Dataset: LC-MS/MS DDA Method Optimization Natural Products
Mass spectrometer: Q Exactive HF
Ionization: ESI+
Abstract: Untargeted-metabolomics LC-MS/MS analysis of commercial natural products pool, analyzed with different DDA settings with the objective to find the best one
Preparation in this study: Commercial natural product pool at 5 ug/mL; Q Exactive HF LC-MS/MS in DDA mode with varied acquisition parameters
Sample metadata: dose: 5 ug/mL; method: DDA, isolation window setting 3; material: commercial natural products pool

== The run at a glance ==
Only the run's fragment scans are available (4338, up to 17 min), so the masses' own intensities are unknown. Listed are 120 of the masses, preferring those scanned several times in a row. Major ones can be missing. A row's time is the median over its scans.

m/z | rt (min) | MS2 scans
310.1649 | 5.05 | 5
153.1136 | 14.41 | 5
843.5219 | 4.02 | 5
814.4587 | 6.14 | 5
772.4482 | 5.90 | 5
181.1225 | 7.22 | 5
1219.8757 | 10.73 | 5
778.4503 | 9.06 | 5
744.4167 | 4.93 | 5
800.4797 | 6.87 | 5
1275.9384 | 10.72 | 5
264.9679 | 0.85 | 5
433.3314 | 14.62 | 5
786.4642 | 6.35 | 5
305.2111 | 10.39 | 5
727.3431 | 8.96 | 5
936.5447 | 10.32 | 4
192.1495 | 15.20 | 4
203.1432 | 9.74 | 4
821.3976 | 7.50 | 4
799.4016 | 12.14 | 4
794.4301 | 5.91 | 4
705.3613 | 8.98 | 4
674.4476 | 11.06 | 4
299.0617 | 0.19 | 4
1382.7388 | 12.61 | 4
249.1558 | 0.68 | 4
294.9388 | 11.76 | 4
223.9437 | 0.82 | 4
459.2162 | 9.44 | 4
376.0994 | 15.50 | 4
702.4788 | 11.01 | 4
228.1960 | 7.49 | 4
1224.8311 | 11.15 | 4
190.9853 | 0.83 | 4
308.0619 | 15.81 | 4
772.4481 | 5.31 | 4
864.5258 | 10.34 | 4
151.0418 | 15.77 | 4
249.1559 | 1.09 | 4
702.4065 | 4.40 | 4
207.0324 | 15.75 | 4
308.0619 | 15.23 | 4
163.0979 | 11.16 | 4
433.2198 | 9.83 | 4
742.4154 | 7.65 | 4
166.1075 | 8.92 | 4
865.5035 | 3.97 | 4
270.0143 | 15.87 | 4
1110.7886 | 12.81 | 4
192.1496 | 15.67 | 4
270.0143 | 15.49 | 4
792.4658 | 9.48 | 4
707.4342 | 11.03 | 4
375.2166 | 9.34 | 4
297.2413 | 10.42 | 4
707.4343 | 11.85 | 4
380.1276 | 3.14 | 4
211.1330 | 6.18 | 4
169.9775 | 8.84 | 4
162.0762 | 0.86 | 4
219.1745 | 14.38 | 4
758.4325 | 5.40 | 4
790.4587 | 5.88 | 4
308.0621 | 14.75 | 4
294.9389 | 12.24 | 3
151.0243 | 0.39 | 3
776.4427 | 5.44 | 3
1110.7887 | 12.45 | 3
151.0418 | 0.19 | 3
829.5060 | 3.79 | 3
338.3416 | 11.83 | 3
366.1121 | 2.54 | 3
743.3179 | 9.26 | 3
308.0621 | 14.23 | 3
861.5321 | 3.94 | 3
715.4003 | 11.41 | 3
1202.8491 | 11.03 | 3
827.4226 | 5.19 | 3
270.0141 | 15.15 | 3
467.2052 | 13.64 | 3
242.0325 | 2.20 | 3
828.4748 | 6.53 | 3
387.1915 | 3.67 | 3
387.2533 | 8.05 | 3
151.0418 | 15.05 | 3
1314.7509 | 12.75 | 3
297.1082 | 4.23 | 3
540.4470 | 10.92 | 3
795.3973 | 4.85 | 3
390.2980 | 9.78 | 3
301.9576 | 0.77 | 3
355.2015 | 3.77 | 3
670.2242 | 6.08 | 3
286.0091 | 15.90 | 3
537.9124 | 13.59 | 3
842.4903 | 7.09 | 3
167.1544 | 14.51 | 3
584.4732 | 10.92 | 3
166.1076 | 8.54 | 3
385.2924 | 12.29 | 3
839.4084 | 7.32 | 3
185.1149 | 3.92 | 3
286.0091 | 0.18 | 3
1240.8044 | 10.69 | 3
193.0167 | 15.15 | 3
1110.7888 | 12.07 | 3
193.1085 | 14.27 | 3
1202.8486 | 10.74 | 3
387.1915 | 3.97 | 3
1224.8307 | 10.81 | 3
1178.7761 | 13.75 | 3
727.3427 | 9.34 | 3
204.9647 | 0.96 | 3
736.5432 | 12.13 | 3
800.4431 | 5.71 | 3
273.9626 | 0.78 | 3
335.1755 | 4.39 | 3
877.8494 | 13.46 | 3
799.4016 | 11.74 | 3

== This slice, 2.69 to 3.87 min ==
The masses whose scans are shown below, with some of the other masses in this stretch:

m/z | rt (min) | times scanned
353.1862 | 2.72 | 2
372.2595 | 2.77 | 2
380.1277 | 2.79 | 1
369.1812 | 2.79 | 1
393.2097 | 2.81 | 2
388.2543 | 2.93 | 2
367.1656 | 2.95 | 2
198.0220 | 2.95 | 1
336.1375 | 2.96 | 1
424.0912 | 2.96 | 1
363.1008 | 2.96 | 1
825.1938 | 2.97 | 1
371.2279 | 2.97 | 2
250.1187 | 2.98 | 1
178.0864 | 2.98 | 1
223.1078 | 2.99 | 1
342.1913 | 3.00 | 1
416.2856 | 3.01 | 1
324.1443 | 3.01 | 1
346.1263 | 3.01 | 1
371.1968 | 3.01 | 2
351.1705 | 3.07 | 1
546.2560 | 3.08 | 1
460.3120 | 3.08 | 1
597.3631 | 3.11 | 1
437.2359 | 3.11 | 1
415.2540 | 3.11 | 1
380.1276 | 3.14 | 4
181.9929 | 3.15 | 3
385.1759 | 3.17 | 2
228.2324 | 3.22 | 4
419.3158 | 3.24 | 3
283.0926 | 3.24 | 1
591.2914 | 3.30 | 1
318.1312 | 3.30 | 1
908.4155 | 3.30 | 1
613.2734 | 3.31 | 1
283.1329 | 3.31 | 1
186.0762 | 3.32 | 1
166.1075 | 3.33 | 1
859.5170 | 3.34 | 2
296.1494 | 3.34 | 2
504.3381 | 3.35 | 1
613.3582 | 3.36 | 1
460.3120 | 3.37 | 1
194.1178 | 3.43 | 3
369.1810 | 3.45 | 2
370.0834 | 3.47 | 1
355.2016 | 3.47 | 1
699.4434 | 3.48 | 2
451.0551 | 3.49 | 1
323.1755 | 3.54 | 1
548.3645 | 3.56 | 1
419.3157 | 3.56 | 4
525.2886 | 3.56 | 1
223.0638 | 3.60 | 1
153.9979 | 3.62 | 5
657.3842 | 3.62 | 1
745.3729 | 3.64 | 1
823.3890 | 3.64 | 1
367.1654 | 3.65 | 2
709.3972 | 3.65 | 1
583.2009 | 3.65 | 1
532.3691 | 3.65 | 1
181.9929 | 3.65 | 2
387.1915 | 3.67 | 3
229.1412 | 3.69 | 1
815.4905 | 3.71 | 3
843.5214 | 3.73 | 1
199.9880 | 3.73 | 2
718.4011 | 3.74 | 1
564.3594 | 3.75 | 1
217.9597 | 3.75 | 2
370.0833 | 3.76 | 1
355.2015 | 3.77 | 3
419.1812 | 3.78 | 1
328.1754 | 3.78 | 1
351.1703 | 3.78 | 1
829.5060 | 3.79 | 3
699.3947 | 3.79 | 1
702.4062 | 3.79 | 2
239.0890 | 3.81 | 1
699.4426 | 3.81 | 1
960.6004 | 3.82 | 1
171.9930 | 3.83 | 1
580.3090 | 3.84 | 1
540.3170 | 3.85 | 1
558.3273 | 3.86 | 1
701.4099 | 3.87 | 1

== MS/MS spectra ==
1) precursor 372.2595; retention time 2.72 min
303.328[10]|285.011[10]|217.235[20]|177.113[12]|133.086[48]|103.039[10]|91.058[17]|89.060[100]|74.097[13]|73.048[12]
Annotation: Likely formula C16H34O8 ([M+NH4]+, ion C16H38NO8+). Confidence 0.94.
Possible structures for C16H34O8 [M+NH4]+ (probability): 19% CCOCCOCCOCCOCCOCCOCCOCCO | 9% CC(C)(C)OOCCOCCOCCOCCOCCOCCO (in silico) | 72% other
Peak formulas, by exact mass: 89.060 = C4H9O2+ | 103.039 = C4H7O3+ | 133.086 = C6H13O3+ | 177.113 = C8H17O4+

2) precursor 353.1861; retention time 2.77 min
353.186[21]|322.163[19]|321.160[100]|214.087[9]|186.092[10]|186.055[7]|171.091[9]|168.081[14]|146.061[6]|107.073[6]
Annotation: Likely formula C21H24N2O3 ([M+H]+, ion C21H25N2O3+). Confidence 0.98.
Possible structures for C21H24N2O3 [M+H]+ (probability): 7% 16-hydroxytabersonine, CCC12C=CCN3CCC4(C(=C(C(=O)OC)C1)Nc1cc(O)ccc14)C32 | 6% CCC12CC(C(=O)OC)C3=Nc4ccccc4C34CCN(CC3OC31)C42 | 87% other
Peak formulas, by exact mass: 146.061 = C9H8NO+ | 168.081 = C12H10N+ | 171.091 = C11H11N2+ | 186.055 = C11H8NO2+ | 186.092 = C12H12NO+ | 214.087 = C13H12NO2+ | 321.160 = C20H21N2O2+ loss of CH4O | 353.186 = C21H25N2O3+ (precursor)

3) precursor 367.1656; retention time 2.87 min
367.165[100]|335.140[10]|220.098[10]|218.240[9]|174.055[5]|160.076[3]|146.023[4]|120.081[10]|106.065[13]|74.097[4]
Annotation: The ion is C21H23N2O4+. Confidence 0.99.
Peak formulas, by exact mass: 74.097 = C4H12N+ | 106.065 = C7H8N+ | 120.081 = C8H10N+ | 160.076 = C10H10NO+ | 174.055 = C10H8NO2+ | 220.098 = C12H14NO3+ | 335.140 = C20H19N2O3+ loss of CH4O | 367.165 = C21H23N2O4+ (precursor)

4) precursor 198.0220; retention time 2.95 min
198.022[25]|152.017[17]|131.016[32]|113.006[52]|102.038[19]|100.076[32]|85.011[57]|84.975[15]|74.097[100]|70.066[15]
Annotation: Ion formula probably C8H8NO3S+.

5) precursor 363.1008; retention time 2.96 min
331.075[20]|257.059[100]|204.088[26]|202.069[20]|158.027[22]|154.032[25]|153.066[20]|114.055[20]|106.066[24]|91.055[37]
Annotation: Likely formula C17H18N2O5S ([M+H]+, ion C17H19N2O5S+). Confidence 0.96.
Peak formulas, by exact mass: 91.055 = C7H7+ | 106.066 = C7H8N+ | 114.055 = C5H8NO2+ | 153.066 = C7H9N2O2+ | 154.032 = C7H8NOS+ | 158.027 = C6H8NO2S+ | 202.069 = C12H12NS+ | 204.088 = C8H14NO5+ | 257.059 = C10H13N2O4S+ | 331.075 = C16H15N2O4S+ loss of CH4O

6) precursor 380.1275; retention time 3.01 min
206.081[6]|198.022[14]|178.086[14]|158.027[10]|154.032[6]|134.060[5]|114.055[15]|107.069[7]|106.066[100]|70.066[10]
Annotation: Likely formula C17H21N3O5S ([M+H]+, ion C17H22N3O5S+). Confidence 0.97. Class: Carboxylic acids and derivatives.
Possible structures for C17H21N3O5S [M+H]+ (probability): 7% COC(=O)C(NC(=O)C(N)c1ccccc1)C1NC(C(=O)O)=C(C)CS1 (in silico) | 6% COC1(NC(=O)C(N)c2ccccc2)C(=O)N2C(C(=O)O)C(C)(C)SC21 | 87% other
Peak formulas, by exact mass: 70.066 = C4H8N+ | 106.066 = C7H8N+ | 114.055 = C5H8NO2+ | 134.060 = C8H8NO+ | 154.032 = C7H8NOS+ | 158.027 = C6H8NO2S+ | 178.086 = C10H12NO2+ | 198.022 = C8H8NO3S+ | 206.081 = C11H12NO3+

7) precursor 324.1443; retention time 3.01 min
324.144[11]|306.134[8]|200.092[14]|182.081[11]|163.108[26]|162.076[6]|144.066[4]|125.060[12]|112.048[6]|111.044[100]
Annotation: Ion formula probably C16H22NO6+. Confidence 0.70.
Peak formulas, by exact mass: 111.044 = C6H7O2+ | 125.060 = C7H9O2+ | 144.066 = C6H10NO3+ | 162.076 = C6H12NO4+ | 182.081 = C9H12NO3+ | 200.092 = C9H14NO4+ | 306.134 = C16H20NO5+ loss of H2O | 324.144 = C16H22NO6+ (precursor)

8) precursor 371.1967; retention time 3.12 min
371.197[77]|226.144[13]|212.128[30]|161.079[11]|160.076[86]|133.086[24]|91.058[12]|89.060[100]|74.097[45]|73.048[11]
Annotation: Likely formula C21H26N2O4 ([M+H]+, ion C21H27N2O4+). Confidence 0.97.
Peak formulas, by exact mass: 74.097 = C4H12N+ | 160.076 = C10H10NO+ | 212.128 = C11H18NO3+ | 226.144 = C12H20NO3+ | 371.197 = C21H27N2O4+ (precursor)

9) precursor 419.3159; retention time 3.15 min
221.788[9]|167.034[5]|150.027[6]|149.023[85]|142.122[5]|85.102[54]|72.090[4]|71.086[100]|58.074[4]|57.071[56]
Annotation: Likely formula C26H42O4 ([M+H]+, ion C26H43O4+). Confidence 0.98. Class: Benzene and substituted derivatives.
Peak formulas, by exact mass: 57.071 = C4H9+ | 71.086 = C5H11+ | 85.102 = C6H13+ | 149.023 = C8H5O3+ | 167.034 = C8H7O4+

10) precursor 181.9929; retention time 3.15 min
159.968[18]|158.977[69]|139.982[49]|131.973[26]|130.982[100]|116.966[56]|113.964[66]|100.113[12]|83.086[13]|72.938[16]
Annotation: Likely inorganic or metal-containing ion. Confidence 0.80.

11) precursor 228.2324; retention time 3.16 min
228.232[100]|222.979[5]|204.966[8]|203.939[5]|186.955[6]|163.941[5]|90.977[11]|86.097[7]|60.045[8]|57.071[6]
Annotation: Likely formula C14H29NO ([M+H]+, ion C14H30NO+).

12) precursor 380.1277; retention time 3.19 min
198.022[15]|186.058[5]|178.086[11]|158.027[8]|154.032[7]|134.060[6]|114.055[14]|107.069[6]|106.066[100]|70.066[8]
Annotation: Likely formula C17H21N3O5S ([M+H]+, ion C17H22N3O5S+). Confidence 0.97.
Possible structures for C17H21N3O5S [M+H]+ (probability): 7% COC(=O)C(NC(=O)C(N)c1ccccc1)C1NC(C(=O)O)=C(C)CS1 (in silico) | 6% COC1(NC(=O)C(N)c2ccccc2)C(=O)N2C(C(=O)O)C(C)(C)SC21 | 87% other
Peak formulas, by exact mass: 70.066 = C4H8N+ | 106.066 = C7H8N+ | 114.055 = C5H8NO2+ | 134.060 = C8H8NO+ | 154.032 = C7H8NOS+ | 158.027 = C6H8NO2S+ | 178.086 = C10H12NO2+ | 186.058 = C8H12NO2S+ | 198.022 = C8H8NO3S+

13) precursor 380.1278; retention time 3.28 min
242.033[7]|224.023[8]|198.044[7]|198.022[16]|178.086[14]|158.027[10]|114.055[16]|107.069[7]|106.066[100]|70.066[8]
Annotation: Likely formula C17H21N3O5S ([M+H]+, ion C17H22N3O5S+). Confidence 0.95.
Possible structures for C17H21N3O5S [M+H]+ (probability): 7% COC(=O)C(NC(=O)C(N)c1ccccc1)C1NC(C(=O)O)=C(C)CS1 (in silico) | 6% COC1(NC(=O)C(N)c2ccccc2)C(=O)N2C(C(=O)O)C(C)(C)SC21 | 87% other
Peak formulas, by exact mass: 70.066 = C4H8N+ | 106.066 = C7H8N+ | 114.055 = C5H8NO2+ | 158.027 = C6H8NO2S+ | 178.086 = C10H12NO2+ | 198.022 = C8H8NO3S+ | 198.044 = C5H12NO5S+

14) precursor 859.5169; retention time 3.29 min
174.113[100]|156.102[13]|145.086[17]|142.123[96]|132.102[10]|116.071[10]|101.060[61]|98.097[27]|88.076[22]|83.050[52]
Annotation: The ion is C43H75N2O15+. Confidence 1.00.
Peak formulas, by exact mass: 83.050 = C5H7O+ | 88.076 = C4H10NO+ | 98.097 = C6H12N+ | 101.060 = C5H9O2+ | 116.071 = C5H10NO2+ | 132.102 = C6H14NO2+ | 142.123 = C8H16NO+ | 145.086 = C7H13O3+ | 156.102 = C8H14NO2+ | 174.113 = C8H16NO3+

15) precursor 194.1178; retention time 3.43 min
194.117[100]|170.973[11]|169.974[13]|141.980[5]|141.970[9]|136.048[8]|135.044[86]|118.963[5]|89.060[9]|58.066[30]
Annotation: Likely formula C11H15NO2 ([M+H]+, ion C11H16NO2+). Confidence 0.90.
Possible structures for C11H15NO2 [M+H]+ (probability): 6% CNC(C)Cc1cccc(C(=O)O)c1 (in silico) | 5% 1,3-Benzodioxolylbutanamine, CCC(N)Cc1ccc2c(c1)OCO2 | 89% other
Peak formulas, by exact mass: 58.066 = C3H8N+ | 135.044 = C8H7O2+ loss of C3H9N | 194.117 = C11H16NO2+ (precursor)

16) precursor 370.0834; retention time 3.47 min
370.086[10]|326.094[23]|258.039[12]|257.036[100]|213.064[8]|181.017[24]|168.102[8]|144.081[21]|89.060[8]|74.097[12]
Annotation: Likely formula C16H17N3O4S ([M+Na]+, ion C16H17N3NaO4S+). Confidence 0.95.
Peak formulas, by exact mass: 74.097 = C4H12N+ | 144.081 = C10H10N+ | 168.102 = C9H14NO2+ | 213.064 = C10H10N2NaO2+ | 257.036 = C11H10N2NaO2S+ | 326.094 = C15H17N3NaO2S+ loss of CO2 | 370.086 = C16H17N3NaO4S+ (precursor)

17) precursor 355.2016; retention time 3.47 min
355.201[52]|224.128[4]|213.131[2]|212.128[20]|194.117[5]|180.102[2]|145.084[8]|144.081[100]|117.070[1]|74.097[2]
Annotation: C21H26N2O3, seen as [M+H]+. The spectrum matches Yohimbine, c1ccc2c3c([nH]c2c1)C1CC2C(CCC(O)C2C(=O)OC)CN1CC3 (MSI level 2).
Peak formulas, by exact mass: 117.070 = C9H9+ | 144.081 = C10H10N+ | 180.102 = C10H14NO2+ | 194.117 = C11H16NO2+ | 212.128 = C11H18NO3+ | 224.128 = C12H18NO3+ | 355.201 = C21H27N2O3+ (precursor)

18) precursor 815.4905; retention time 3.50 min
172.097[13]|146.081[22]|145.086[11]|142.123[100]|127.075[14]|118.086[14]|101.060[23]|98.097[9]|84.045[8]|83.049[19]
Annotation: Likely formula C41H70N2O14 ([M+H]+, ion C41H71N2O14+). Confidence 0.96.
Possible structures for C41H70N2O14 [M+H]+ (probability): 17% COC1C(O)CC(=O)OC(C)CC=CC=CC(OC2CCC(N(C)C)C(C)O2)C(C)CC(CC=O)C1OC1OC(C)C(OC2CC(C)(O)C(O)C(C)O2)C(N)C1O (in silico) | 4% COC1C(O)CC(=O)OC(C)CC=CC=CC(OC2CCC(N)C(C)O2)C(C)CC(CC=O)C1OC1OC(C)C(OC2CC(C)(O)C(O)C(C)O2)C(N(C)C)C1O | 79% other
Peak formulas, by exact mass: 83.049 = C5H7O+ | 84.045 = C4H6NO+ | 98.097 = C6H12N+ | 101.060 = C5H9O2+ | 118.086 = C5H12NO2+ | 127.075 = C7H11O2+ | 142.123 = C8H16NO+ | 145.086 = C7H13O3+ | 146.081 = C6H12NO3+ | 172.097 = C8H14NO3+

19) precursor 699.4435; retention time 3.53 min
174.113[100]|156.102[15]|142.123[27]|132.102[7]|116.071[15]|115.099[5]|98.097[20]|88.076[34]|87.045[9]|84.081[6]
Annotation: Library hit: COC1C(O)CC(=O)OC(C)CC=CC=CC(OC2CCC(N(C)C)C(C)O2)C(C)CC(CC=O)C1OC1OC(C)C(O)C(N(C)C)C1O; C36H62N2O11; [M+H]+.
Peak formulas, by exact mass: 84.081 = C5H10N+ | 88.076 = C4H10NO+ | 98.097 = C6H12N+ | 116.071 = C5H10NO2+ | 132.102 = C6H14NO2+ | 142.123 = C8H16NO+ | 156.102 = C8H14NO2+ | 174.113 = C8H16NO3+

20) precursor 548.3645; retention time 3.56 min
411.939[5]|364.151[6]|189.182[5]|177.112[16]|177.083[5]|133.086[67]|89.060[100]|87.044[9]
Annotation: Likely formula C24H50O12 ([M+NH4]+, ion C24H54NO12+). Confidence 0.93. Class: Organooxygen compounds.
Possible structures for C24H50O12 [M+NH4]+ (probability): 13% CCOCCOCCOCCOCCOCCOCCOCCOCCOCCOCCOCCO (in silico) | 87% other
Peak formulas, by exact mass: 87.044 = C4H7O2+ | 89.060 = C4H9O2+ | 133.086 = C6H13O3+ | 177.112 = C8H17O4+

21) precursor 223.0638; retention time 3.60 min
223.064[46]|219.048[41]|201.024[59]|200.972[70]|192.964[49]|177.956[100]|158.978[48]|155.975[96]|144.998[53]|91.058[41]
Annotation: Likely inorganic or metal-containing ion. This scan alone may not settle the call. Confidence 0.78.

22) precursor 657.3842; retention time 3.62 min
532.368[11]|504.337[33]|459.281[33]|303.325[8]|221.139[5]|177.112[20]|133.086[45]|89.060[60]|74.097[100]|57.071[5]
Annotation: Fragments with one fitting formula: 133.086 C6H13O3+, 89.060 C4H9O2+.

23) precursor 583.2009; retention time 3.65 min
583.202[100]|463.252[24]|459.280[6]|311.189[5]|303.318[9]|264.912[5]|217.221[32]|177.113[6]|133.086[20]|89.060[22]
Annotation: Fragments with one fitting formula: 133.086 C6H13O3+, 89.060 C4H9O2+.

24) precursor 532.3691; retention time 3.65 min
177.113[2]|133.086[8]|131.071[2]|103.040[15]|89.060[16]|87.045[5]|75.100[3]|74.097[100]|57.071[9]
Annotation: Ion formula probably C24H54NO11+. This spectrum alone may not be enough to confirm it. Confidence 0.51.
Peak formulas, by exact mass: 57.071 = C4H9+ | 87.045 = C4H7O2+ | 89.060 = C4H9O2+ | 103.040 = C4H7O3+ | 133.086 = C6H13O3+

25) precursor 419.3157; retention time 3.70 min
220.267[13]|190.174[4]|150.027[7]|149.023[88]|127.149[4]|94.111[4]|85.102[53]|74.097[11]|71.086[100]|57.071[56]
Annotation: Likely formula C26H42O4 ([M+H]+, ion C26H43O4+). Confidence 0.97.
Peak formulas, by exact mass: 57.071 = C4H9+ | 71.086 = C5H11+ | 85.102 = C6H13+ | 149.023 = C8H5O3+

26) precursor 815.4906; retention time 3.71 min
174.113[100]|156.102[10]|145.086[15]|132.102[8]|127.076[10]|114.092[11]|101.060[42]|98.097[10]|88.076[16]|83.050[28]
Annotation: Tentatively COC1C(O)CC(=O)OC(C)CC=CC=CC(OC2CCC(N)C(C)O2)C(C)CC(CC=O)C1OC1OC(C)C(OC2CC(C)(O)C(O)C(C)O2)C(N(C)C)C1O (C41H70N2O14, [M+H]+). Confidence 0.60.
Possible structures for C41H70N2O14 [M+H]+ (probability): 60% COC1C(O)CC(=O)OC(C)CC=CC=CC(OC2CCC(N)C(C)O2)C(C)CC(CC=O)C1OC1OC(C)C(OC2CC(C)(O)C(O)C(C)O2)C(N(C)C)C1O | 40% other
Peak formulas, by exact mass: 83.050 = C5H7O+ | 88.076 = C4H10NO+ | 98.097 = C6H12N+ | 101.060 = C5H9O2+ | 114.092 = C6H12NO+ | 127.076 = C7H11O2+ | 132.102 = C6H14NO2+ | 145.086 = C7H13O3+ | 156.102 = C8H14NO2+ | 174.113 = C8H16NO3+

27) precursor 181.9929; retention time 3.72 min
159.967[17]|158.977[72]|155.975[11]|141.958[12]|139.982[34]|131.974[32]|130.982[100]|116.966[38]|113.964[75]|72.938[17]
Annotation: Likely inorganic or metal-containing ion. Confidence 0.80.

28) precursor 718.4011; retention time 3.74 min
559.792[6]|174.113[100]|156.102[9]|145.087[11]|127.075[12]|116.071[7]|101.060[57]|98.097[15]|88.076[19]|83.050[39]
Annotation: [M+H]+ of C35H59NO14; a weak lead is COC1C(O)CC(=O)OC(C)C(O)C=CC=CC(O)C(C)CC(CC=O)C1OC1OC(C)C(OC2CC(C)(O)C(O)C(C)O2)C(N(C)C)C1O or something close to it. Confidence 0.53.
Possible structures for C35H59NO14 [M+H]+ (probability): 35% COC1C(O)CC(=O)OC(C)C(O)C=CC=CC(O)C(C)CC(CC=O)C1OC1OC(C)C(OC2CC(C)(O)C(O)C(C)O2)C(N(C)C)C1O | 65% other
Peak formulas, by exact mass: 83.050 = C5H7O+ | 88.076 = C4H10NO+ | 98.097 = C6H12N+ | 101.060 = C5H9O2+ | 116.071 = C5H10NO2+ | 127.075 = C7H11O2+ | 145.087 = C7H13O3+ | 156.102 = C8H14NO2+ | 174.113 = C8H16NO3+

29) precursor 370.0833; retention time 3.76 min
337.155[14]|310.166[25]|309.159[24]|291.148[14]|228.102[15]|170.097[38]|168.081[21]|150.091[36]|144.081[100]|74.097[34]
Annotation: Likely formula C16H17N3O4S ([M+Na]+, ion C16H17N3NaO4S+). This ion alone may not settle the call. Confidence 0.84.
Peak formulas, by exact mass: 74.097 = C4H12N+ | 144.081 = C10H10N+ | 150.091 = C9H12NO+ | 170.097 = C12H12N+ | 228.102 = C14H14NO2+

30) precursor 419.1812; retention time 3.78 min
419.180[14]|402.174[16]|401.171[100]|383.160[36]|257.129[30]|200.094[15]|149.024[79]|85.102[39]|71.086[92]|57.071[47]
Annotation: The ion is C21H27N2O7+. This scan alone may not settle the call. Confidence 0.91.
Peak formulas, by exact mass: 57.071 = C4H9+ | 71.086 = C5H11+ | 85.102 = C6H13+ | 149.024 = C8H5O3+ | 200.094 = C12H12N2O+• | 257.129 = C15H17N2O2+ | 383.160 = C21H23N2O5+ loss of 2 H2O | 401.171 = C21H25N2O6+ loss of H2O | 419.180 = C21H27N2O7+ (precursor)

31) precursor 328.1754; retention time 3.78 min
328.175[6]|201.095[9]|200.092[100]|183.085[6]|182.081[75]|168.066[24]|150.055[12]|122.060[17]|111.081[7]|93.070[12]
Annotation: Tentatively COC(=O)C1(C(O)C2C=CCCC2)NC(=O)C(CCO)C1(C)O (C16H25NO6, [M+H]+). Confidence 0.53. Class: Carboxylic acids and derivatives.
Possible structures for C16H25NO6 [M+H]+ (probability): 53% COC(=O)C1(C(O)C2C=CCCC2)NC(=O)C(CCO)C1(C)O | 47% other
Peak formulas, by exact mass: 93.070 = C7H9+ | 111.081 = C7H11O+ | 122.060 = C7H8NO+ | 150.055 = C8H8NO2+ | 168.066 = C8H10NO3+ | 182.081 = C9H12NO3+ | 200.092 = C9H14NO4+ | 328.175 = C16H26NO6+ (precursor)

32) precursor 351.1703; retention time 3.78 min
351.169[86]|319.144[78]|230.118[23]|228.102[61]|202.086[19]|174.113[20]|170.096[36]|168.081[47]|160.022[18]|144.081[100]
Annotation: Losses from the precursor: CH4O to 319.144. Formula candidates: C21H23N2O3+, score 0.77. The first would be C21H22N2O3 as [M+H]+. If C21H23N2O3+: fragments: 319.144 C20H19N2O2+, 230.118 C14H16NO2+, 228.102 C14H14NO2+, 202.086 C12H12NO2+, 174.113 C8H16NO3+, 170.096 C12H12N+, 168.081 C12H10N+, 144.081 C10H10N+. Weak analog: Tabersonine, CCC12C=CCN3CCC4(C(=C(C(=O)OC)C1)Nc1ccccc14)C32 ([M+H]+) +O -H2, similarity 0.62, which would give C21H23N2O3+.

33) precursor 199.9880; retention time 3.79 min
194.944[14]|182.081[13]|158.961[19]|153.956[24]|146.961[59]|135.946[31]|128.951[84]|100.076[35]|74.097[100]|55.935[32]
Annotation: Likely inorganic or metal-containing ion. Confidence 0.80.

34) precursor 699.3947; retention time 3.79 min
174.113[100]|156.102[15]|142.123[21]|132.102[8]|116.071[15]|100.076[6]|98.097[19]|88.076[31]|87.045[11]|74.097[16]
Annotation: Fragments with one fitting formula: 174.113 C8H16NO3+, 156.102 C8H14NO2+, 142.123 C8H16NO+, 132.102 C6H14NO2+, 116.071 C5H10NO2+, 100.076 C5H10NO+, 98.097 C6H12N+, 88.076 C4H10NO+, 87.045 C4H7O2+, 74.097 C4H12N+.

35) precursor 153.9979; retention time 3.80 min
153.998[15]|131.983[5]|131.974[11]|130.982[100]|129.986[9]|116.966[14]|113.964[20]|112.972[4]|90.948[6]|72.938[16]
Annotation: Likely inorganic or metal-containing ion. Confidence 0.80.

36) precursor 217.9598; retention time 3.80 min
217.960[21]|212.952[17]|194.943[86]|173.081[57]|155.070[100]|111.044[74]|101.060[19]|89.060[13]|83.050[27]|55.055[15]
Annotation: Likely inorganic or metal-containing ion. This scan alone may not settle the call. Confidence 0.78.

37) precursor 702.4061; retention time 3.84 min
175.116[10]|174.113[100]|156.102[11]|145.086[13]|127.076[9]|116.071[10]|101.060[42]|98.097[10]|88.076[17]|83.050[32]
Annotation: Likely Turimycin, COC1C(O)CC(=O)OC(C)CC=CC=CC(O)C(C)CC(CC=O)C1OC1OC(C)C(OC2CC(C)(O)C(O)C(C)O2)C(N(C)C)C1O (C35H59NO13, [M+H]+). Confidence 0.77.
Possible structures for C35H59NO13 [M+H]+ (probability): 77% Turimycin, COC1C(O)CC(=O)OC(C)CC=CC=CC(O)C(C)CC(CC=O)C1OC1OC(C)C(OC2CC(C)(O)C(O)C(C)O2)C(N(C)C)C1O | 23% other
Peak formulas, by exact mass: 83.050 = C5H7O+ | 88.076 = C4H10NO+ | 98.097 = C6H12N+ | 101.060 = C5H9O2+ | 116.071 = C5H10NO2+ | 127.076 = C7H11O2+ | 145.086 = C7H13O3+ | 156.102 = C8H14NO2+ | 174.113 = C8H16NO3+

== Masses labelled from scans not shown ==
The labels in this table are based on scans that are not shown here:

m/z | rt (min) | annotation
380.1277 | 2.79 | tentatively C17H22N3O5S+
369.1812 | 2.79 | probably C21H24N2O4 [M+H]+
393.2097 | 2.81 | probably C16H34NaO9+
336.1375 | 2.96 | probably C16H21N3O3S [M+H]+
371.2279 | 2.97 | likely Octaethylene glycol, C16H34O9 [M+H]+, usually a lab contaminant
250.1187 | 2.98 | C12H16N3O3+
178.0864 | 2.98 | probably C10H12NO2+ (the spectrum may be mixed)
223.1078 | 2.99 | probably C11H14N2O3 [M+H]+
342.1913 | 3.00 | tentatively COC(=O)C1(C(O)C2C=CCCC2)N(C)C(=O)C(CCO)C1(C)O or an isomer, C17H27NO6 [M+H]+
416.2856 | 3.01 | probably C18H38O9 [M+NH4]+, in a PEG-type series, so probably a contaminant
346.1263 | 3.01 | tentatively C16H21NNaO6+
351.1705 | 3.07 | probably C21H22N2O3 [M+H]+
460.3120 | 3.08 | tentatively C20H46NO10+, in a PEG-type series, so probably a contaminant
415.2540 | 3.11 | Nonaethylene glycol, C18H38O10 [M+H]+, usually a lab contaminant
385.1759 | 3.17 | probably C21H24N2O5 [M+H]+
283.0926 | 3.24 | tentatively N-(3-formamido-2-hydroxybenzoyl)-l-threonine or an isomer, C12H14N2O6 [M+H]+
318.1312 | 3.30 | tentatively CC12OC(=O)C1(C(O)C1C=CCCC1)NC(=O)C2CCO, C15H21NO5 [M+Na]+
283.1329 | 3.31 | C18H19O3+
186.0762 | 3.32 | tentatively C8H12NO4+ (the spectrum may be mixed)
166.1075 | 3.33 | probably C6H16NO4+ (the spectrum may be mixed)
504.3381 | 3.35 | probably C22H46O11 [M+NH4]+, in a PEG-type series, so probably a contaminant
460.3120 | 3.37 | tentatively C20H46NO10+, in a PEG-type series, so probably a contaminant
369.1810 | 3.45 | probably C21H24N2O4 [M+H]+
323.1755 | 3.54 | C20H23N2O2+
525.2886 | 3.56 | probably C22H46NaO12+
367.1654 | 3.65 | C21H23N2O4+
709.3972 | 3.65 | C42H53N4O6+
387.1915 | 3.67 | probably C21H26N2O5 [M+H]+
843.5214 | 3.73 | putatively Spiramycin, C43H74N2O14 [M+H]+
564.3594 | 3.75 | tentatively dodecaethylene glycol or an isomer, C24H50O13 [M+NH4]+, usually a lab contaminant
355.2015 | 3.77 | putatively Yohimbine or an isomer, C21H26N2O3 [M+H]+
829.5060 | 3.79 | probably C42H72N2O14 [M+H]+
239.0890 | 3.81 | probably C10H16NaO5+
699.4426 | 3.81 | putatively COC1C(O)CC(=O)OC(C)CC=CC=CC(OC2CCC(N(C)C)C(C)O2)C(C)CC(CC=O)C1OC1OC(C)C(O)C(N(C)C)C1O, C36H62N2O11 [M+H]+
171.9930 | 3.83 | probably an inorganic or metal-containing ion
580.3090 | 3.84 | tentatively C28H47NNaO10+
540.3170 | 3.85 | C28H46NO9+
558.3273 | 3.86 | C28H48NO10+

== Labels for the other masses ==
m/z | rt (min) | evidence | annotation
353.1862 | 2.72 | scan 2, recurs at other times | probably C21H24N2O3 [M+H]+ (perhaps background, or a peak's tail)
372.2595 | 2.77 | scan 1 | probably C16H34O8 [M+NH4]+, in a PEG-type series, so probably a contaminant
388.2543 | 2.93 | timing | probably [M+NH4]+ of the molecule that gives 371.2279 (likely Octaethylene glycol), usually a lab contaminant
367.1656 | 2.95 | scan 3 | C21H23N2O4+
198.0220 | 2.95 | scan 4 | tentatively C8H8NO3S+
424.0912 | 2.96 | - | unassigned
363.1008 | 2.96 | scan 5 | probably C17H18N2O5S [M+H]+
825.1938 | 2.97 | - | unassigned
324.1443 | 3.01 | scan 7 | tentatively C16H22NO6+
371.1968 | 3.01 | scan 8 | probably C21H26N2O4 [M+H]+
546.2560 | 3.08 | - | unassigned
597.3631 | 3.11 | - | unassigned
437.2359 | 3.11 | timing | probably [M+Na]+ of the molecule that gives 415.2540 (Nonaethylene glycol), usually a lab contaminant
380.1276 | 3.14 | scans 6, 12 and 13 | probably C17H21N3O5S [M+H]+
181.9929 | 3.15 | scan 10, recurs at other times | probably an inorganic or metal-containing ion (perhaps background, or a peak's tail)
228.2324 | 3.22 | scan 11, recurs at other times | probably C14H29NO [M+H]+ (perhaps background, or a peak's tail)
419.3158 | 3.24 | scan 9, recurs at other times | probably C26H42O4 [M+H]+ (perhaps background, or a peak's tail)
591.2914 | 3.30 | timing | probably [2M+H]+ of the molecule that gives 318.1312 (tentatively CC12OC(=O)C1(C(O)C1C=CCCC1)NC(=O)C2CCO)
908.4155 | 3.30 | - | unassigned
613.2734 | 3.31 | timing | probably [2M+Na]+ of the molecule that gives 318.1312 (tentatively CC12OC(=O)C1(C(O)C1C=CCCC1)NC(=O)C2CCO)
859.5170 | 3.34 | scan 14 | C43H75N2O15+
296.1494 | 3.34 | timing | probably [M+H]+ of the molecule that gives 318.1312 (tentatively CC12OC(=O)C1(C(O)C1C=CCCC1)NC(=O)C2CCO)
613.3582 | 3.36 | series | probably an ethoxylated polymer, one of a series 44.026 Da apart in neutral mass
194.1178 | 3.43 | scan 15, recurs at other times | probably C11H15NO2 [M+H]+ (perhaps background, or a peak's tail)
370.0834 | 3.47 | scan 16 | probably C16H17N3O4S [M+Na]+
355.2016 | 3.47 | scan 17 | putatively Yohimbine, C21H26N2O3 [M+H]+
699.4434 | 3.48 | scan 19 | putatively COC1C(O)CC(=O)OC(C)CC=CC=CC(OC2CCC(N(C)C)C(C)O2)C(C)CC(CC=O)C1OC1OC(C)C(O)C(N(C)C)C1O, C36H62N2O11 [M+H]+
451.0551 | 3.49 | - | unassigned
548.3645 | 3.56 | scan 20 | probably C24H50O12 [M+NH4]+, in a PEG-type series, so probably a contaminant
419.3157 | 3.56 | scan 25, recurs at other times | probably C26H42O4 [M+H]+ (perhaps background, or a peak's tail)
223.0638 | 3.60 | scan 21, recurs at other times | probably an inorganic or metal-containing ion (perhaps background, or a peak's tail)
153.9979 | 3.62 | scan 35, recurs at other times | probably an inorganic or metal-containing ion (perhaps background, or a peak's tail)
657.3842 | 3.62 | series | probably an ethoxylated polymer, one of a series 44.026 Da apart in neutral mass
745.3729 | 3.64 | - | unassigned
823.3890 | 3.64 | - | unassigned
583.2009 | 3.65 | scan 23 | unassigned
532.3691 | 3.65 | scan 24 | tentatively C24H54NO11+
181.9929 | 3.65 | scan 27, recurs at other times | probably an inorganic or metal-containing ion (perhaps background, or a peak's tail)
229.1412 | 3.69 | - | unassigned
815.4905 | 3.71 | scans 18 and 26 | tentatively COC1C(O)CC(=O)OC(C)CC=CC=CC(OC2CCC(N)C(C)O2)C(C)CC(CC=O)C1OC1OC(C)C(OC2CC(C)(O)C(O)C(C)O2)C(N(C)C)C1O, C41H70N2O14 [M+H]+
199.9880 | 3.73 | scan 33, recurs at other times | probably an inorganic or metal-containing ion (perhaps background, or a peak's tail)
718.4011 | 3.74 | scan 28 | tentatively COC1C(O)CC(=O)OC(C)C(O)C=CC=CC(O)C(C)CC(CC=O)C1OC1OC(C)C(OC2CC(C)(O)C(O)C(C)O2)C(N(C)C)C1O or an isomer, C35H59NO14 [M+H]+
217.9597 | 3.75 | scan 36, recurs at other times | probably an inorganic or metal-containing ion (perhaps background, or a peak's tail)
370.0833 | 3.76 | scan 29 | probably C16H17N3O4S [M+Na]+
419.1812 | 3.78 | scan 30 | probably C21H27N2O7+
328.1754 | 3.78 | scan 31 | tentatively COC(=O)C1(C(O)C2C=CCCC2)NC(=O)C(CCO)C1(C)O, C16H25NO6 [M+H]+
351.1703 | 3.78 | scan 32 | unassigned
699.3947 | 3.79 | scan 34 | unassigned
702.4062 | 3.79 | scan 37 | likely Turimycin, C35H59NO13 [M+H]+
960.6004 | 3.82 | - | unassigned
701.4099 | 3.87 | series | probably an ethoxylated polymer, one of a series 44.026 Da apart in neutral mass

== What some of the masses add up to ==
- At 2.97 min, 2 masses probably come from one molecule, likely Octaethylene glycol (C16H34O9), usually a lab contaminant: 371.2279 [M+H]+ and 388.2543 [M+NH4]+.
- At 3.11 min, 2 masses probably come from one molecule, Nonaethylene glycol (C18H38O10), usually a lab contaminant: 415.2540 [M+H]+ and 437.2359 [M+Na]+.
- At 3.30 min, 4 masses probably come from one molecule, tentatively CC12OC(=O)C1(C(O)C1C=CCCC1)NC(=O)C2CCO (C15H21NO5): 318.1312 [M+Na]+, 296.1494 [M+H]+, 591.2914 [2M+H]+ and 613.2734 [2M+Na]+.